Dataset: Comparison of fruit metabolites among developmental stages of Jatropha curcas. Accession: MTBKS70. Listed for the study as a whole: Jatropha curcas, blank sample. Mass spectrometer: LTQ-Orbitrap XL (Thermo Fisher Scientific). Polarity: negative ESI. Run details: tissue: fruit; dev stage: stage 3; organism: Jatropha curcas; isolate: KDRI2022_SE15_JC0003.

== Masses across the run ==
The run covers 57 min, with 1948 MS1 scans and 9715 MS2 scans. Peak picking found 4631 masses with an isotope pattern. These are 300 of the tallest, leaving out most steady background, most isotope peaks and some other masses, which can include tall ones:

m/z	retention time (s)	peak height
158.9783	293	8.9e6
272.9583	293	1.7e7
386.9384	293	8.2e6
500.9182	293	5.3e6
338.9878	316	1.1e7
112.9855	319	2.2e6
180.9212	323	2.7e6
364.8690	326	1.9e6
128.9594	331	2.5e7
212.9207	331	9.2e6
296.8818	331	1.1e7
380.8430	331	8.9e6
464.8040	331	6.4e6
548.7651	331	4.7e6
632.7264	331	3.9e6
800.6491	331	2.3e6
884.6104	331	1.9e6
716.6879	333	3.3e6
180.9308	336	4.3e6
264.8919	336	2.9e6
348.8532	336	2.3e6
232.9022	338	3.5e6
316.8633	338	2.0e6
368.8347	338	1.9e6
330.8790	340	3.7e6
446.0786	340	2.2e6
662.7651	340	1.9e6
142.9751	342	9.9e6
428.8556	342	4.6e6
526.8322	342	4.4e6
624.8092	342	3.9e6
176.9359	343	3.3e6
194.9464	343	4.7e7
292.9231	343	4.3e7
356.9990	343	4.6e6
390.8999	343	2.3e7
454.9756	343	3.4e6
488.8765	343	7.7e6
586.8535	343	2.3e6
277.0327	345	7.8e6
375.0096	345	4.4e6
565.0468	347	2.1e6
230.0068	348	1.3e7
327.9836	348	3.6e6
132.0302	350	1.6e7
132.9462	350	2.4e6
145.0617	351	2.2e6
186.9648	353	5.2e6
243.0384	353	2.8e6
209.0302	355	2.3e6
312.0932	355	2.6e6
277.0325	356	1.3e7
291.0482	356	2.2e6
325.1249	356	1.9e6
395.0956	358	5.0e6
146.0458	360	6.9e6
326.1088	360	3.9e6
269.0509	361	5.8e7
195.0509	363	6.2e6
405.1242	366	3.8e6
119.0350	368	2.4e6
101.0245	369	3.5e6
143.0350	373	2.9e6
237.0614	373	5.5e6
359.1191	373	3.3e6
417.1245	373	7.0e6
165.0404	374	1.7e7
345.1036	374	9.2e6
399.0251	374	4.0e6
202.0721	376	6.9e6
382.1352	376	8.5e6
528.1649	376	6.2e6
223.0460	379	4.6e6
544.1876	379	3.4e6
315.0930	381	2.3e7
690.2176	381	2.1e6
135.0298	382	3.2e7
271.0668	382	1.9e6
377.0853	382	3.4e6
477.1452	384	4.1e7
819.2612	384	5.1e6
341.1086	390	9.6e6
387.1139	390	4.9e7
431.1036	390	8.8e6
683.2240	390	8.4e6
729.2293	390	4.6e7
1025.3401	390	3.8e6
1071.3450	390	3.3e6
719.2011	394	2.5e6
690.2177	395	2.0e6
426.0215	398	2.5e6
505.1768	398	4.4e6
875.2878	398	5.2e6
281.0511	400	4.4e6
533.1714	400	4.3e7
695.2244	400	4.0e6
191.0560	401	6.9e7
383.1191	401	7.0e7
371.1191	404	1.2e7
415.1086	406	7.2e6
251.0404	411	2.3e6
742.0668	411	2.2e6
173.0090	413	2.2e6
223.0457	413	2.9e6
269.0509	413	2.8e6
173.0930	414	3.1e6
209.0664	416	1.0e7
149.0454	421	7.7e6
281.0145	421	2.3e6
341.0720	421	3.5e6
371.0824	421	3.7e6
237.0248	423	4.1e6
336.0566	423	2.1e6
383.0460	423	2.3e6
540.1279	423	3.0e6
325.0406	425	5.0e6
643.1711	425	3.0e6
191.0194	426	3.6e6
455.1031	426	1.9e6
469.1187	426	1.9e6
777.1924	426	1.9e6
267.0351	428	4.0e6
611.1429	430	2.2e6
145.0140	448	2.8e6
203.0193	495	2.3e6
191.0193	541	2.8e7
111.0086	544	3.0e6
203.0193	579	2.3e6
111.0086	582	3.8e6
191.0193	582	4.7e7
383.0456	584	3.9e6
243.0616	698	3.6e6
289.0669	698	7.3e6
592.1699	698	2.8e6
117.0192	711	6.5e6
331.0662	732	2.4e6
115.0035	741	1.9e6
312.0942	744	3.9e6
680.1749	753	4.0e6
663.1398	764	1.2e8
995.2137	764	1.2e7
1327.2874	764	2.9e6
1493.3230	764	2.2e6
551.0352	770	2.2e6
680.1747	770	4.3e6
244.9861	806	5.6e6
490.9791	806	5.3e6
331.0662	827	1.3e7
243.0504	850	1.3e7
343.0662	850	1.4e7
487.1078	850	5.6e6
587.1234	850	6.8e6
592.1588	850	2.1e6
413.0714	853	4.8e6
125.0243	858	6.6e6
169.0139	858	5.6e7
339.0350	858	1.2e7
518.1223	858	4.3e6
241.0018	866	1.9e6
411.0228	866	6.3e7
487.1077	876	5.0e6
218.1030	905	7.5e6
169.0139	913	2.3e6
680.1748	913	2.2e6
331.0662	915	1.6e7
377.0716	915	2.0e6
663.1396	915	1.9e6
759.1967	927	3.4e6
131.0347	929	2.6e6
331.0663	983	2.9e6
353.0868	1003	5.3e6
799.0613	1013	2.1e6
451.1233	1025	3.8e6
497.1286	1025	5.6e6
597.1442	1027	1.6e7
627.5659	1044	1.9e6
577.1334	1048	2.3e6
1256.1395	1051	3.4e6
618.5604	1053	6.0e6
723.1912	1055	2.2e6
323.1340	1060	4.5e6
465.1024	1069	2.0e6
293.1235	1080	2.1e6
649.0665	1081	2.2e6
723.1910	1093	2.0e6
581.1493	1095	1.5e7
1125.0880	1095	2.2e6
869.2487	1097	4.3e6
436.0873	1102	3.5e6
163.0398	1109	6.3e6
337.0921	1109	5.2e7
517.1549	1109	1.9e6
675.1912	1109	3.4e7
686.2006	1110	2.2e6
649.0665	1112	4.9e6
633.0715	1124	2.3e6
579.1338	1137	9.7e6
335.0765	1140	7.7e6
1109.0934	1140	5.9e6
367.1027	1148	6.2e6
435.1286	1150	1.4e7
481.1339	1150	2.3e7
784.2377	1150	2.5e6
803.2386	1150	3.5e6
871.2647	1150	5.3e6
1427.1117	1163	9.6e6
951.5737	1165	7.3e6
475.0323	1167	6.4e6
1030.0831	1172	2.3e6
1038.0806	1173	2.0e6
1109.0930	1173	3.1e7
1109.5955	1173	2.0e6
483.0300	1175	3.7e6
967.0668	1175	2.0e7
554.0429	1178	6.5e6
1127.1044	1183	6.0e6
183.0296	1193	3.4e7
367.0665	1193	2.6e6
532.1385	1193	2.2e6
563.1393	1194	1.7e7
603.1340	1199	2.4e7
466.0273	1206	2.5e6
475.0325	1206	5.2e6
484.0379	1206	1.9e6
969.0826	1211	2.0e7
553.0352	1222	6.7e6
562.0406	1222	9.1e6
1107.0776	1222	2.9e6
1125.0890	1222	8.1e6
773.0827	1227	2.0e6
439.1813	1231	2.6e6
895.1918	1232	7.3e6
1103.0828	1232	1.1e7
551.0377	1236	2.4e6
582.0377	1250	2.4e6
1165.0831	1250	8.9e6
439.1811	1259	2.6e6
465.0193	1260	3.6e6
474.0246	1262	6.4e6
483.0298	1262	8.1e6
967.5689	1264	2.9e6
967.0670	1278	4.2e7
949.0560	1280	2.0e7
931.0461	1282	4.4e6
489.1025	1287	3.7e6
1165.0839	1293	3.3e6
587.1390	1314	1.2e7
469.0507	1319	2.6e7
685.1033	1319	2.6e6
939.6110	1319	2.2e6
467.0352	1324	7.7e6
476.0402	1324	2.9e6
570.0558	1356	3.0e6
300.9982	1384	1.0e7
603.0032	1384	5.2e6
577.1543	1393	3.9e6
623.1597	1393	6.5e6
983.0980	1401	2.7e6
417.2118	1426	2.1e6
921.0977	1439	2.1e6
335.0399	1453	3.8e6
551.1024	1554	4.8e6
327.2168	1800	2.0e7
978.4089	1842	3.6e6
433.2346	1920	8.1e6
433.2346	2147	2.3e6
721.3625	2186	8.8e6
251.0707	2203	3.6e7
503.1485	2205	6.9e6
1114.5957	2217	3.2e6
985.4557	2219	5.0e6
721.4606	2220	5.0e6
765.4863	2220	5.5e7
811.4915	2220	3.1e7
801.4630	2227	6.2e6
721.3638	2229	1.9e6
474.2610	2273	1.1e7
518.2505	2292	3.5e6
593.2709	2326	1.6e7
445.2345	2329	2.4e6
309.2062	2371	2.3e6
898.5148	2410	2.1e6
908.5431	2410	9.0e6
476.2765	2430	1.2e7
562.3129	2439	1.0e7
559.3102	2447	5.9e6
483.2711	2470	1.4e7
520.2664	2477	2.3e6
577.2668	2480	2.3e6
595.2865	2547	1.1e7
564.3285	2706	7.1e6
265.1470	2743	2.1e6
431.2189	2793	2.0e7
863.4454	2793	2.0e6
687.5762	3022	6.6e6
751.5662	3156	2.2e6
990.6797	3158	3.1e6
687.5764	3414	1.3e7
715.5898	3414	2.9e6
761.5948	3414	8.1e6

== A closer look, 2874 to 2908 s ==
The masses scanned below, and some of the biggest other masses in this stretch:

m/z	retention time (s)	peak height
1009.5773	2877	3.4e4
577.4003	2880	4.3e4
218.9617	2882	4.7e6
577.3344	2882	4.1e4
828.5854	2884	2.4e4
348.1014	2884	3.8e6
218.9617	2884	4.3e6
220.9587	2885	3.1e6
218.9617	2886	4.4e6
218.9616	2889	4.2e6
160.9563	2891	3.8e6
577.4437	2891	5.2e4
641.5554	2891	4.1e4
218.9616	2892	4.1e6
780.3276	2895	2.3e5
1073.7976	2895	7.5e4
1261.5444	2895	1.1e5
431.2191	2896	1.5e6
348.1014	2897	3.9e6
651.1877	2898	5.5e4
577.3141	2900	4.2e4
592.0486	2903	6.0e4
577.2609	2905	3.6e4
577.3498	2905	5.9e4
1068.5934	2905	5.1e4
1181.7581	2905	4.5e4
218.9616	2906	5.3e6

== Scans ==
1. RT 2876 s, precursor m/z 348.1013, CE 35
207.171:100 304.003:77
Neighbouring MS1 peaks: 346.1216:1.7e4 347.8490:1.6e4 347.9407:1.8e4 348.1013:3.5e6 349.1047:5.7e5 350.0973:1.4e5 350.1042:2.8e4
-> Best ion formula, uncertain: C16H18N3O4S-. A better scan would help confirm this. Some main peaks are unassigned, so the spectrum may be mixed.

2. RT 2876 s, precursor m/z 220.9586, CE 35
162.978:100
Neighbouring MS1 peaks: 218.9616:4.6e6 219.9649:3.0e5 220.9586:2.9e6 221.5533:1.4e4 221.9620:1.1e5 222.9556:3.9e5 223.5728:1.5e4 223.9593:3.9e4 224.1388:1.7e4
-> Best ion formula, uncertain: C8H5Cl2O3-. What was isolated is the M+2 isotope of that ion.

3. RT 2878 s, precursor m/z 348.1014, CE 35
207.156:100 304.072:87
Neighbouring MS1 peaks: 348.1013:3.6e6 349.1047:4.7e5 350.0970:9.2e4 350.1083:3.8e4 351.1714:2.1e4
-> Best ion formula, uncertain: C16H18N3O4S-. A better scan would help confirm this. Some main peaks are unassigned, so the spectrum may be mixed.

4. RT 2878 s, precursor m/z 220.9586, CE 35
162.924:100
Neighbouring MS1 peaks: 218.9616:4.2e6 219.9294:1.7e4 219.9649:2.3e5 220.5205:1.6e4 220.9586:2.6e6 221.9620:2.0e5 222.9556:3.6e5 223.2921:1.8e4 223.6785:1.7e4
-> Composition C8H5Cl2O3-; not identified further. What was isolated is the M+2 isotope of that ion.

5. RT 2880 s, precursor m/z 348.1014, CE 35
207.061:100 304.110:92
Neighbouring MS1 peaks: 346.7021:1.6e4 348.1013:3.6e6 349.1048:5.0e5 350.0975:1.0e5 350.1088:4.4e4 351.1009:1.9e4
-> Likely Ampicillin, CC1(C)SC2C(NC(=O)C(N)c3ccccc3)C(=O)N2C1C(=O)O or a close isomer (C16H19N3O4S, [M-H]-).

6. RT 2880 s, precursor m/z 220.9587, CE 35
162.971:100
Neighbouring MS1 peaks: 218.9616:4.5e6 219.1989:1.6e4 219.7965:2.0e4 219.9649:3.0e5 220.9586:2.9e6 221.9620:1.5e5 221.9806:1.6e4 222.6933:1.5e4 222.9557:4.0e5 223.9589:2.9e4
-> Tentatively 2,4-Dichlorophenoxyacetic acid, O=C(O)COc1ccc(Cl)cc1Cl or a related isomer (C8H6Cl2O3, [M-H]-). What was isolated is the M+2 isotope of that ion.

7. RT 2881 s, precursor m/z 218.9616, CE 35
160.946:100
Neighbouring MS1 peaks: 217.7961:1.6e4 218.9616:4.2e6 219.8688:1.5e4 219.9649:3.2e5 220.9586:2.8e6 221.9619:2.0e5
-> Best ion formula, uncertain: C8H5Cl2O3-. Some main peaks are unassigned, so the spectrum may be mixed.

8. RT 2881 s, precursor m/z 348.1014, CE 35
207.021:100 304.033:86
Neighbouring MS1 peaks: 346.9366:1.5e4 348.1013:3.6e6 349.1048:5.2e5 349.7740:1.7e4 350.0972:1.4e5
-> Best ion formula, uncertain: C16H18N3O4S-. A better scan would help confirm this. Some main peaks are unassigned, so the spectrum may be mixed.

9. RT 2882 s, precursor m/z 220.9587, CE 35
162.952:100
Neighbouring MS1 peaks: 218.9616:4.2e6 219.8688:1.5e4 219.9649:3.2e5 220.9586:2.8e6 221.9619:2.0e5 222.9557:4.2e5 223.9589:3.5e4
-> Composition C8H5Cl2O3-; not identified further. What was isolated is the M+2 isotope of that ion.

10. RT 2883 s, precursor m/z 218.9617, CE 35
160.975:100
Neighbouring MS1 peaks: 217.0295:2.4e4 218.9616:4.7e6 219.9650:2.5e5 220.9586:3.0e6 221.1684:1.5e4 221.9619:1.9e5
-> Best ion formula, uncertain: C8H5Cl2O3-. Some main peaks are unassigned, so the spectrum may be mixed.

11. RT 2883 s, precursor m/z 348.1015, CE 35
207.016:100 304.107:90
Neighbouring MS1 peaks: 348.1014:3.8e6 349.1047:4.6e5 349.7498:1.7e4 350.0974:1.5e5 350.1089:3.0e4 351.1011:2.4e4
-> Tentatively Ampicillin, CC1(C)SC2C(NC(=O)C(N)c3ccccc3)C(=O)N2C1C(=O)O or a related isomer (C16H19N3O4S, [M-H]-). A better scan would help confirm this.

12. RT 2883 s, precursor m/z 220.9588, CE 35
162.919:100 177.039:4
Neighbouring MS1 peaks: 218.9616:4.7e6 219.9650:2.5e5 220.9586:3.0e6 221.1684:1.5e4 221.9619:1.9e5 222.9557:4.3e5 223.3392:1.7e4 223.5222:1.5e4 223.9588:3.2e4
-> Best ion formula, uncertain: C8H5Cl2O3-. What was isolated is the M+2 isotope of that ion.

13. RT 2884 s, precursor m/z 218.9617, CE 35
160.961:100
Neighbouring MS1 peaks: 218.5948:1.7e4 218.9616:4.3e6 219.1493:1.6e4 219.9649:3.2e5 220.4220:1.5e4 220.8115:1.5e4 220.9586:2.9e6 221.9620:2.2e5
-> Composition C8H5Cl2O3-; not identified further. Some main peaks are unassigned, so the spectrum may be mixed.

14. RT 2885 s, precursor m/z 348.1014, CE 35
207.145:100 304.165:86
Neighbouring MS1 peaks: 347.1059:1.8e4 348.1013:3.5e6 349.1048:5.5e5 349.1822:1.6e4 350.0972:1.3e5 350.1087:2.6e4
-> Best ion formula, uncertain: C16H18N3O4S-. A better scan would help confirm this. Some main peaks are unassigned, so the spectrum may be mixed.

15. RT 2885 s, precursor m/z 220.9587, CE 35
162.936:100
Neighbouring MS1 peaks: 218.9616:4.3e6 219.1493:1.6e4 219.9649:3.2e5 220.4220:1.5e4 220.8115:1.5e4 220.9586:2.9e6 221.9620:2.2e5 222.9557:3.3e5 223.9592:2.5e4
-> [M-H]- of C8H6Cl2O3; best candidate, uncertain: 2,4-Dichlorophenoxyacetic acid, O=C(O)COc1ccc(Cl)cc1Cl. Likely class: Benzene and substituted derivatives. What was isolated is the M+2 isotope of that ion.

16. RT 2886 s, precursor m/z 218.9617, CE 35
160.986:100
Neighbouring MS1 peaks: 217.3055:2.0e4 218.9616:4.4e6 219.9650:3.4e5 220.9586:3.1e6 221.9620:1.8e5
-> Best ion formula, uncertain: C8H5Cl2O3-. A better scan would help confirm this. Some main peaks are unassigned, so the spectrum may be mixed.

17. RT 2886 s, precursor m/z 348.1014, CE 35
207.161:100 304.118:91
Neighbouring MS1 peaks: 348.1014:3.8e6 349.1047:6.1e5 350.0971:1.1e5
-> Best ion formula, uncertain: C16H18N3O4S-. A better scan would help confirm this. Some main peaks are unassigned, so the spectrum may be mixed.

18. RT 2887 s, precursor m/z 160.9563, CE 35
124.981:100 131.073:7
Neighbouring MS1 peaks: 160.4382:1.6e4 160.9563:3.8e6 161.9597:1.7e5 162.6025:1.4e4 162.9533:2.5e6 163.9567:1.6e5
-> Composition C6H3Cl2O-; not identified further. May be an in-source fragment.

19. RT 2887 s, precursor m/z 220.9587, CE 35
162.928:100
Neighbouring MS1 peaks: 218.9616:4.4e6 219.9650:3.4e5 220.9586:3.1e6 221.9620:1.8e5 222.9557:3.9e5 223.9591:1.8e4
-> Composition C8H5Cl2O3-; not identified further. What was isolated is the M+2 isotope of that ion.

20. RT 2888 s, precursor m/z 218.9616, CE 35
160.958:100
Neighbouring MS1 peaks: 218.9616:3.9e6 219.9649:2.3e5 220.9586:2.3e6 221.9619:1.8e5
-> Tentatively 2,4-Dichlorophenoxyacetic acid, O=C(O)COc1ccc(Cl)cc1Cl or a related isomer (C8H6Cl2O3, [M-H]-). Likely class: Benzene and substituted derivatives.
Ranked candidates for C8H6Cl2O3 [M-H]-:
- 2,4-Dichlorophenoxyacetic acid, O=C(O)COc1ccc(Cl)cc1Cl (0.31)
- other (0.69)

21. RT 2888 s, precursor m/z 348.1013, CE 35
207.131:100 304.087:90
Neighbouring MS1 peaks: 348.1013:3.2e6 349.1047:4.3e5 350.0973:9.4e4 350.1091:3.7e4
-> Best ion formula, uncertain: C16H18N3O4S-. A better scan would help confirm this. Some main peaks are unassigned, so the spectrum may be mixed.

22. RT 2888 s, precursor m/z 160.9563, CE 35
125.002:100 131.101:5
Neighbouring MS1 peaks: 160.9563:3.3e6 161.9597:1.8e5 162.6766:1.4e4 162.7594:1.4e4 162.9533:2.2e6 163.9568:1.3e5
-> Composition C6H3Cl2O-; not identified further. May be an in-source fragment. Some main peaks are unassigned, so the spectrum may be mixed.

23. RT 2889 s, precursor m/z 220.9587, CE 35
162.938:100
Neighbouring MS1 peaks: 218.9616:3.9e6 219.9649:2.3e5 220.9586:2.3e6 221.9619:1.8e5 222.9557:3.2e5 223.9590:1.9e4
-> Composition C8H5Cl2O3-; not identified further. What was isolated is the M+2 isotope of that ion.

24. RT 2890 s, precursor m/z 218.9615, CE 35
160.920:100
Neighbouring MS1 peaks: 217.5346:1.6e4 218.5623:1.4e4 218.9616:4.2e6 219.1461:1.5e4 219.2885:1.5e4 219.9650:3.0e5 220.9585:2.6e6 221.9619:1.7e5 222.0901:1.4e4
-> Composition C8H5Cl2O3-; not identified further. A better scan would help confirm this. Some main peaks are unassigned, so the spectrum may be mixed.

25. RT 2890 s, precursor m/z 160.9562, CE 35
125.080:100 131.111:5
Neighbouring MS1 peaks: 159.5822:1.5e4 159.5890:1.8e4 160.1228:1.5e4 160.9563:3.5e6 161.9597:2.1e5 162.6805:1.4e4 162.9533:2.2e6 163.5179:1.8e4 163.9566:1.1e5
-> Composition C6H3Cl2O-; not identified further. May be an in-source fragment. Some main peaks are unassigned, so the spectrum may be mixed.

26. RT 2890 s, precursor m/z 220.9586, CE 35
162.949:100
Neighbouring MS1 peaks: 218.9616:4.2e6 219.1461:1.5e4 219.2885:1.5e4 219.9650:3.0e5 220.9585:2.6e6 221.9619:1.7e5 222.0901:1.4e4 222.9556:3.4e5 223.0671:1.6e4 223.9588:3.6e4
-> Composition C8H5Cl2O3-; not identified further. What was isolated is the M+2 isotope of that ion.

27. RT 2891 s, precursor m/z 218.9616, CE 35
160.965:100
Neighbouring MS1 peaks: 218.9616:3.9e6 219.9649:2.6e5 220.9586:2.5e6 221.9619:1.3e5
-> Best ion formula, uncertain: C8H5Cl2O3-. Some main peaks are unassigned, so the spectrum may be mixed.

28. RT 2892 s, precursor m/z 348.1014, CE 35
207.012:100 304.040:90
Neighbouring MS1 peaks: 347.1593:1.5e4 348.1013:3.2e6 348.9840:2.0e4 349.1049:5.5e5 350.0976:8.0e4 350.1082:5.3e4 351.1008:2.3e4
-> Tentatively Ampicillin, CC1(C)SC2C(NC(=O)C(N)c3ccccc3)C(=O)N2C1C(=O)O or a related isomer (C16H19N3O4S, [M-H]-). A better scan would help confirm this.

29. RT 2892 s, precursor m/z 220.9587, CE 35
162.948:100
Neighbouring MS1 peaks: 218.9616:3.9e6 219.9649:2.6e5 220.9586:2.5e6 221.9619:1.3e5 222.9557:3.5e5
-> Composition C8H5Cl2O3-; not identified further. What was isolated is the M+2 isotope of that ion.

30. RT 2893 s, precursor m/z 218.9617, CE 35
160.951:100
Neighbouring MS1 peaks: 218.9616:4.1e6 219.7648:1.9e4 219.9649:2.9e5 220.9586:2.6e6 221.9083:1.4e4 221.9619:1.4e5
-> Composition C8H5Cl2O3-; not identified further. A better scan would help confirm this. Some main peaks are unassigned, so the spectrum may be mixed.

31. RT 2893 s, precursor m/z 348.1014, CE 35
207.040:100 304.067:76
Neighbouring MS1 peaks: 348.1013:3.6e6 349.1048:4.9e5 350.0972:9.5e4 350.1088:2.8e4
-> Tentatively Ampicillin, CC1(C)SC2C(NC(=O)C(N)c3ccccc3)C(=O)N2C1C(=O)O or a related isomer (C16H19N3O4S, [M-H]-). A better scan would help confirm this.

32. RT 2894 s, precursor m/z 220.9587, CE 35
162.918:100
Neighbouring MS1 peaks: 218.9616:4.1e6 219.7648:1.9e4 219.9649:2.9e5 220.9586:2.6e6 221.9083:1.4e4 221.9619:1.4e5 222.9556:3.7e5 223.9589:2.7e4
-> Likely inorganic or metal-containing ion. A better scan would help confirm this.

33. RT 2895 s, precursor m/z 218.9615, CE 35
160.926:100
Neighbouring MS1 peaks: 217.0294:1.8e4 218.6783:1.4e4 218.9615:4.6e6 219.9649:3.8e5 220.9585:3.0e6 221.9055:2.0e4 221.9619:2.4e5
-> Best ion formula, uncertain: C8H5Cl2O3-. A better scan would help confirm this. Some main peaks are unassigned, so the spectrum may be mixed.

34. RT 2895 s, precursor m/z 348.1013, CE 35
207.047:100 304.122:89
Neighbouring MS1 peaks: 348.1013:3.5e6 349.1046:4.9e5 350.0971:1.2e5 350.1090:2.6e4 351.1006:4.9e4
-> Tentatively Ampicillin, CC1(C)SC2C(NC(=O)C(N)c3ccccc3)C(=O)N2C1C(=O)O or a related isomer (C16H19N3O4S, [M-H]-). A better scan would help confirm this.

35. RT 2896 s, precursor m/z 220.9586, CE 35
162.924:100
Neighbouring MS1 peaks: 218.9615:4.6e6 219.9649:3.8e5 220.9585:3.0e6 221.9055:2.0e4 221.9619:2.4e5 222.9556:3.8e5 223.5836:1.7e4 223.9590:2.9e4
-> Likely inorganic or metal-containing ion. A better scan would help confirm this.

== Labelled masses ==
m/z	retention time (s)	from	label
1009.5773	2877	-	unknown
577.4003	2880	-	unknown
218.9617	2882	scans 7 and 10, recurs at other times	tentatively C8H5Cl2O3- (the spectrum may be mixed) (perhaps background, or a peak's tail)
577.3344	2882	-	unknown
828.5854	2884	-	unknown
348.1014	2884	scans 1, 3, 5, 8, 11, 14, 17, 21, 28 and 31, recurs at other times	likely Ampicillin or an isomer, C16H19N3O4S [M-H]- (perhaps background, or a peak's tail)
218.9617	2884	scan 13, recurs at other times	probably C8H5Cl2O3- (the spectrum may be mixed) (perhaps background, or a peak's tail)
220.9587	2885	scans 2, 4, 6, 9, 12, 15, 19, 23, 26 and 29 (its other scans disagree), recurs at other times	perhaps an isotope peak of C8H5Cl2O3- (perhaps background, or a peak's tail)
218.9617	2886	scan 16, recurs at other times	tentatively C8H5Cl2O3- (the spectrum may be mixed) (perhaps background, or a peak's tail)
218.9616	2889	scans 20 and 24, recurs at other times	tentatively 2,4-Dichlorophenoxyacetic acid or an isomer, C8H6Cl2O3 [M-H]- (perhaps background, or a peak's tail)
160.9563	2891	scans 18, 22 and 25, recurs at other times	probably C6H3Cl2O- (perhaps background, or a peak's tail)
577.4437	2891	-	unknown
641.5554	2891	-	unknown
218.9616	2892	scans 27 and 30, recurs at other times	tentatively C8H5Cl2O3- (the spectrum may be mixed) (perhaps background, or a peak's tail)
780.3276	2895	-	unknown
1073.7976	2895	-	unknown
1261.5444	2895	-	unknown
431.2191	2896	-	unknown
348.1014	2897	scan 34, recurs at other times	tentatively Ampicillin or an isomer, C16H19N3O4S [M-H]- (perhaps background, or a peak's tail)
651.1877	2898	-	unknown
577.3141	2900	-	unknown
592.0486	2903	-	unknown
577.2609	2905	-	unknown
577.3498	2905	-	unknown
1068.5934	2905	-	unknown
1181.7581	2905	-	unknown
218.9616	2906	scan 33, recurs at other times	tentatively C8H5Cl2O3- (the spectrum may be mixed) (perhaps background, or a peak's tail)